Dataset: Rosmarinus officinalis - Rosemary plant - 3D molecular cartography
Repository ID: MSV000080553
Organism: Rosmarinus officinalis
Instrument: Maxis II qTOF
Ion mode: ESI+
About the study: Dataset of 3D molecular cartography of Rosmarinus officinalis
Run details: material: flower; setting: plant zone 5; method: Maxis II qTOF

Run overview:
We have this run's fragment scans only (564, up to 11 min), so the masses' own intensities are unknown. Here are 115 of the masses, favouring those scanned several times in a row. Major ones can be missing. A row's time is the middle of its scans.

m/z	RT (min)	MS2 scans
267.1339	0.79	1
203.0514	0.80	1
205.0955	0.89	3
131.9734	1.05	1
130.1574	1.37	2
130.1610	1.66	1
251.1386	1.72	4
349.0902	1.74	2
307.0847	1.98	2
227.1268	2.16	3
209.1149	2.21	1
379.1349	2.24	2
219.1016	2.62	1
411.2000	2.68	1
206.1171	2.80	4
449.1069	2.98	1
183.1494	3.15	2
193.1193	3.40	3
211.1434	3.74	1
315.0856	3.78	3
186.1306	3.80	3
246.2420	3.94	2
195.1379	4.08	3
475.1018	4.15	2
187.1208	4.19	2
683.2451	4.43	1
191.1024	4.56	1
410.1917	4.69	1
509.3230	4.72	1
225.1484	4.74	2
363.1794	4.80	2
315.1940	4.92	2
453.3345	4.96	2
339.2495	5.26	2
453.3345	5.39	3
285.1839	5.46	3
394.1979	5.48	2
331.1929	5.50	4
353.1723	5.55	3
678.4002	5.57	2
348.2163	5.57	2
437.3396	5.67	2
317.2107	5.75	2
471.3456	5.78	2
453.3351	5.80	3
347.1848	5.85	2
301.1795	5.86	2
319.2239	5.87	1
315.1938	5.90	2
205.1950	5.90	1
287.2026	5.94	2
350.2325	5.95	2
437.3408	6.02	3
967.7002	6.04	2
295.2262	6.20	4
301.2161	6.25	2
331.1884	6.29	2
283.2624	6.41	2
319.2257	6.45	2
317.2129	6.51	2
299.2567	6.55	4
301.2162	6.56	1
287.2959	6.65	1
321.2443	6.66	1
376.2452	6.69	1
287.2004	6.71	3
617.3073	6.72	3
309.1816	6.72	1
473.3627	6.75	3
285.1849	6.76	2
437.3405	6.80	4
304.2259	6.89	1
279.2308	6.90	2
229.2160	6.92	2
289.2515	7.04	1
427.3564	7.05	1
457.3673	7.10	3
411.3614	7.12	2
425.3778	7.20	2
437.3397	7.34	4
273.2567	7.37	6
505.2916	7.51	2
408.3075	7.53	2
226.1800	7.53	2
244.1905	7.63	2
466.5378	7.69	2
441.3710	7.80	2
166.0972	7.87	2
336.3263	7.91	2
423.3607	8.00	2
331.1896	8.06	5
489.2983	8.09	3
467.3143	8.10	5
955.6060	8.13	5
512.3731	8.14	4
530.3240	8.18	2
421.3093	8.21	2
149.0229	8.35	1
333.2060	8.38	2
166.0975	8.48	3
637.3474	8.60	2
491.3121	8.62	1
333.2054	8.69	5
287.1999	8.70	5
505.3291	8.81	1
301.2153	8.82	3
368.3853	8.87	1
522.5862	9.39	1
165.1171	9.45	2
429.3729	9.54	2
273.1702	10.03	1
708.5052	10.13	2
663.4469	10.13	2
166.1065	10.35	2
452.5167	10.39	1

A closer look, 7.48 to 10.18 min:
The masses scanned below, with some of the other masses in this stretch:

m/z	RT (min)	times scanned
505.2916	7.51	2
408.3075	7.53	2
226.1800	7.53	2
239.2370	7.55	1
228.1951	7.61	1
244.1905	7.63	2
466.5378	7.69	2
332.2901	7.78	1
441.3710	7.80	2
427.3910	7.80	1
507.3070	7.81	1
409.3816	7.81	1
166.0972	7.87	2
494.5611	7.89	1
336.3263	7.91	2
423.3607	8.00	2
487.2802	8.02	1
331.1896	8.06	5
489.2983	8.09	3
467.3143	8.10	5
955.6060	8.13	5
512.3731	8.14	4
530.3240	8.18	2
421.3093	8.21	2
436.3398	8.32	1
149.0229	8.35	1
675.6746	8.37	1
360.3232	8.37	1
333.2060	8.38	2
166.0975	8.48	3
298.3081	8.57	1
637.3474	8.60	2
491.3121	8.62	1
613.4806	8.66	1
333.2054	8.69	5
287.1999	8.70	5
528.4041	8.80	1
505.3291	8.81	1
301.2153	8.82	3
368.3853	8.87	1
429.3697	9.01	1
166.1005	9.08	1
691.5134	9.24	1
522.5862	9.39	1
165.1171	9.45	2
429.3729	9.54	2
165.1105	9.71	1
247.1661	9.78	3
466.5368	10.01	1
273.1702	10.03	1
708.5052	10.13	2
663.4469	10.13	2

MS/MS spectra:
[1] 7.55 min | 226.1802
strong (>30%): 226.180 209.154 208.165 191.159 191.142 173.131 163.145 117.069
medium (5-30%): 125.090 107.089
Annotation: The ion is C13H24NO2+. Confidence 0.98.
Peak assignments: 226.180 C13H24NO2+ (precursor); 209.154 C13H21O2+; 191.142 C13H19O+; 173.131 C13H17+; 117.069 C9H9+

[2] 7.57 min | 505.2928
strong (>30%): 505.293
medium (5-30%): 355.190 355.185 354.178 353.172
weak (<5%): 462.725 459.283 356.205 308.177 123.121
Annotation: Neutral losses: CH2O2 to 459.283. Tentative formulas, best first: C27H41N2O7+, score 0.25; C24H45N2O7S+, score 0.13.

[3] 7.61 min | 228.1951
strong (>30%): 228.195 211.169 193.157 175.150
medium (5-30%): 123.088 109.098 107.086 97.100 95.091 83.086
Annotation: The ion is C13H26NO2+. This scan alone may not settle the call.

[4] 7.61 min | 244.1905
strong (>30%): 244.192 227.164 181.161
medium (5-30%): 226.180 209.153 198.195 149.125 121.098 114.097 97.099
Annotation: The ion is C13H26NO3+.

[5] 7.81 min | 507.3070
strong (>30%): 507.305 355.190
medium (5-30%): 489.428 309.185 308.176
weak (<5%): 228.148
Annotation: Ion formula probably C30H44NaO5+. Confidence 0.73.
Peak assignments: 507.305 C30H44NaO5+ (precursor); 309.185 C21H25O2+

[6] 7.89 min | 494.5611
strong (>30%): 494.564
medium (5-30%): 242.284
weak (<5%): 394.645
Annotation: Ion formula probably C34H72N+. This scan alone may not settle the call. Confidence 0.69.
Peak assignments: 494.564 C34H72N+ (precursor); 242.284 C16H36N+

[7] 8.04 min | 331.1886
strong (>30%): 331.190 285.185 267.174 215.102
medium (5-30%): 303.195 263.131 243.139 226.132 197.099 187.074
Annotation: [M+H]+ of C20H26O4; best candidate, uncertain: Carnosol, CC(C)c1cc2c(c(O)c1O)C13CCCC(C)(C)C1CC2OC3=O. Confidence 0.56. Likely class: Prenol lipids.
Peak assignments: 331.190 C20H27O4+ (precursor); 303.195 C19H27O3+; 285.185 C19H25O2+; 267.174 C19H23O+; 243.139 C16H19O2+; 187.074 C12H11O2+
Ranked candidates for C20H26O4 [M+H]+: Carnosol, CC(C)c1cc2c(c(O)c1O)C13CCCC(C)(C)C1CC2OC3=O (56%); CC(C)c1cc(O)c2c(c1O)C1CC3C(C)(C)CCCC23C(=O)O1 (10%); not listed (34%)

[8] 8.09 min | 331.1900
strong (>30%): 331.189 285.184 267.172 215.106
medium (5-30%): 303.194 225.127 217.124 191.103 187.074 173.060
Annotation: Neutral formula C20H26O4 ([M+H]+); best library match carnosol, SMILES C12CC3OC(=O)C1(CCCC2(C)C)c1c3cc(C(C)C)c(O)c1O. Compound class: Prenol lipids.
Peak assignments: 331.189 C20H27O4+ (precursor); 303.194 C19H27O3+; 285.184 C19H25O2+; 267.172 C19H23O+; 225.127 C16H17O+; 217.124 C14H17O2+; 215.106 C14H15O2+; 187.074 C12H11O2+; 173.060 C11H9O2+

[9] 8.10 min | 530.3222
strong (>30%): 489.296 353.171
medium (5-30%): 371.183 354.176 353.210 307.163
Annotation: Tentative formulas, best first: C25H50NNaO7P+, score 0.09.

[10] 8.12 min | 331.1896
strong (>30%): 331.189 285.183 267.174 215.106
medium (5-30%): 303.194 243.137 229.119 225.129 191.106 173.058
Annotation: C20H26O4, seen as [M+H]+. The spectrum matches carnosol, CC(C)c1cc2c(c(O)c1O)C13CCCC(C)(C)C1CC2OC3=O (MSI level 2).
Peak assignments: 331.189 C20H27O4+ (precursor); 303.194 C19H27O3+; 285.183 C19H25O2+; 267.174 C19H23O+; 243.137 C16H19O2+; 229.119 C15H17O2+; 215.106 C14H15O2+; 191.106 C12H15O2+; 173.058 C11H9O2+

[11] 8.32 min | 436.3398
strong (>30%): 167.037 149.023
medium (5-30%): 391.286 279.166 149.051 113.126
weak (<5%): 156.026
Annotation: C26H46NO4+; most likely C26H42O4 as [M+NH4]+. No structure assigned. Confidence 0.87. Likely class: Benzene and substituted derivatives.
Peak assignments: 391.286 C24H39O4+; 149.023 C8H5O3+

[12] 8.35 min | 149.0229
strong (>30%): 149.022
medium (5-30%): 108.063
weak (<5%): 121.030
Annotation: The ion is C8H5O3+. This scan alone may not settle the call.

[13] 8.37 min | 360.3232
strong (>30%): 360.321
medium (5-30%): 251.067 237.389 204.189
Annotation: The ion is C22H43NNaO+. Another ion of the same compound would help confirm this.

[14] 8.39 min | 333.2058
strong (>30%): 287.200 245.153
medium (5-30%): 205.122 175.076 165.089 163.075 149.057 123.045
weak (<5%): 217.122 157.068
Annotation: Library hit: Carnosic acid; C20H28O4; [M+H]+; CC(C)c1cc2c(c(O)c1O)C1(C(=O)O)CCCC(C)(C)C1CC2.
Peak assignments: 287.200 C19H27O2+; 245.153 C16H21O2+; 217.122 C14H17O2+; 205.122 C13H17O2+; 175.076 C11H11O2+; 163.075 C10H11O2+

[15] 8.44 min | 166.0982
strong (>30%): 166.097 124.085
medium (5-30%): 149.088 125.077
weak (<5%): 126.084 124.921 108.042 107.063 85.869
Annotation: Ion formula probably C8H12N3O+. This scan alone may not settle the call. Confidence 0.64.
Peak assignments: 166.097 C8H12N3O+ (precursor); 124.085 C6H10N3+
Ranked candidates for C8H11N3O [M+H]+: N-(2,5-dimethylpyrimidin-4-yl)acetamide, CC(=O)Nc1nc(C)ncc1C (in silico) (4%); N-(2,6-dimethylpyrimidin-4-yl)acetamide, CC(=O)Nc1cc(C)nc(C)n1 (in silico) (3%); N-(4,6-dimethylpyrimidin-2-yl)acetamide, CC(=O)Nc1nc(C)cc(C)n1 (3%); not listed (90%)

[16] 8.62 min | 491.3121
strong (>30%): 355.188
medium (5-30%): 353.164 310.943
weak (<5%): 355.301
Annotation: Ion formula probably C30H44NaO4+. Confidence 0.50.

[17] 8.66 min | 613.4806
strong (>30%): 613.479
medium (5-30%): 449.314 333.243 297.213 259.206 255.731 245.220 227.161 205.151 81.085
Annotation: The ion is C39H65O5+. This scan alone may not settle the call.

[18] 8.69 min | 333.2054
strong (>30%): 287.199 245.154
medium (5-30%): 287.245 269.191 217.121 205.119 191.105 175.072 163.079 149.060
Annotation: C20H28O4, [M+H]+: Carnosic acid or an isomer (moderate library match). CC(C)c1cc2c(c(O)c1O)C1(C(=O)O)CCCC(C)(C)C1CC2. Compound class: Prenol lipids.
Peak assignments: 287.199 C19H27O2+; 269.191 C19H25O+; 245.154 C16H21O2+; 217.121 C14H17O2+; 191.105 C12H15O2+; 149.060 C9H9O2+

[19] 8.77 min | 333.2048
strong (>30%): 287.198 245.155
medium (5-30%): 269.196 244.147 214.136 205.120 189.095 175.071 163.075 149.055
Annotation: [M+H]+ of Carnosic acid (C20H28O4); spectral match. O=C(O)C12CCCC(C)(C)C1CCc1cc(C(C)C)c(O)c(O)c12.
Peak assignments: 287.198 C19H27O2+; 245.155 C16H21O2+; 205.120 C13H17O2+; 163.075 C10H11O2+

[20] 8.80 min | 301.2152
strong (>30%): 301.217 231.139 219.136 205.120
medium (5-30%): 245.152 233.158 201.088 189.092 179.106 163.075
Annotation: Ion formula probably C20H29O2+. Confidence 0.73.
Peak assignments: 301.217 C20H29O2+ (precursor); 245.152 C16H21O2+; 231.139 C15H19O2+; 219.136 C14H19O2+; 205.120 C13H17O2+; 189.092 C12H13O2+; 179.106 C11H15O2+; 163.075 C10H11O2+

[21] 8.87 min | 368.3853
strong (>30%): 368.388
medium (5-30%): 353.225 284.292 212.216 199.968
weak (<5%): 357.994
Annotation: Ion formula probably C24H50NO+. This scan alone may not settle the call.

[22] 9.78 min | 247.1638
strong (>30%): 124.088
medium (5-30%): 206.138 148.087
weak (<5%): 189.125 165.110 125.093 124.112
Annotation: Ion formula probably C12H19N6+. Confidence 0.85.
Peak assignments: 206.138 C10H16N5+; 148.087 C8H10N3+; 124.088 C6H10N3+

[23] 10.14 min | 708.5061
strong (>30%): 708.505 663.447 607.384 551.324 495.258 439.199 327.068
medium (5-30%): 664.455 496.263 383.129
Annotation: Neutral losses: C2H7N to 663.447. Tentative formulas, best first: C40H70NO9+, score 0.27.

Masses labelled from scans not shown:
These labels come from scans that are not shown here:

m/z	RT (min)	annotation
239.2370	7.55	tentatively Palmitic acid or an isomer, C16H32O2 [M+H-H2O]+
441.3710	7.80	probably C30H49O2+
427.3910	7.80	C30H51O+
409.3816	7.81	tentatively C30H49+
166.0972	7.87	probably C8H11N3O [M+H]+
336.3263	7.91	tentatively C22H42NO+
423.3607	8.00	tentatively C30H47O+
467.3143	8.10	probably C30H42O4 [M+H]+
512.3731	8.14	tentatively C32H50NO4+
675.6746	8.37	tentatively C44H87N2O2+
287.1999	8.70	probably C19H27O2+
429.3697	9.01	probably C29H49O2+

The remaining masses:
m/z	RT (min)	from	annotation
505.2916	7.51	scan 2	unlabelled
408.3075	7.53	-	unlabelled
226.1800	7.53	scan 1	C13H24NO2+
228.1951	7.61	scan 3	probably C13H26NO2+
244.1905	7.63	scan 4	probably C13H26NO3+
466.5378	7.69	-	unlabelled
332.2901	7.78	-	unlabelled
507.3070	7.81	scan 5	tentatively C30H44NaO5+
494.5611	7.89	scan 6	tentatively C34H72N+
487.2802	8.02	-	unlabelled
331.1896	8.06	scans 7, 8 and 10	putatively carnosol, C20H26O4 [M+H]+
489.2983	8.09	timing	probably [M+Na]+ of the molecule that gives 467.3143 (C30H42O4)
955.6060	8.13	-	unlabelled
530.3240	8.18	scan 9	unlabelled
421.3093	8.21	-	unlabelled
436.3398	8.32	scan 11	probably C26H42O4 [M+NH4]+
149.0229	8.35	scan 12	probably C8H5O3+
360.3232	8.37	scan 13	probably C22H43NNaO+
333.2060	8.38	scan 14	putatively Carnosic acid, C20H28O4 [M+H]+
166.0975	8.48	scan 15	tentatively C8H12N3O+
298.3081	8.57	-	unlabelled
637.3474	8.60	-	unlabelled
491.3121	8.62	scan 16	tentatively C30H44NaO4+
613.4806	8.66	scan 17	probably C39H65O5+
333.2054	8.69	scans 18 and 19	putatively Carnosic acid, C20H28O4 [M+H]+
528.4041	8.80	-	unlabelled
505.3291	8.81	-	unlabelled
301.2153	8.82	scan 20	tentatively C20H29O2+
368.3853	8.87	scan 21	tentatively C24H50NO+
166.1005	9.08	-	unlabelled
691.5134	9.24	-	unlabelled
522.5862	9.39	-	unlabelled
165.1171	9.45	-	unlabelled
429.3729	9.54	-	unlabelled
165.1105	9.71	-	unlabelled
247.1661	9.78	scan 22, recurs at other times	tentatively C12H19N6+ (perhaps background, or a peak's tail)
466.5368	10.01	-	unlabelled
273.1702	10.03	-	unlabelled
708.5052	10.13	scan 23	unlabelled
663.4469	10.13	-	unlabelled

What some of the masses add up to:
- At 8.10 min, 2 masses probably come from one molecule, C30H42O4: 467.3143 [M+H]+ and 489.2983 [M+Na]+.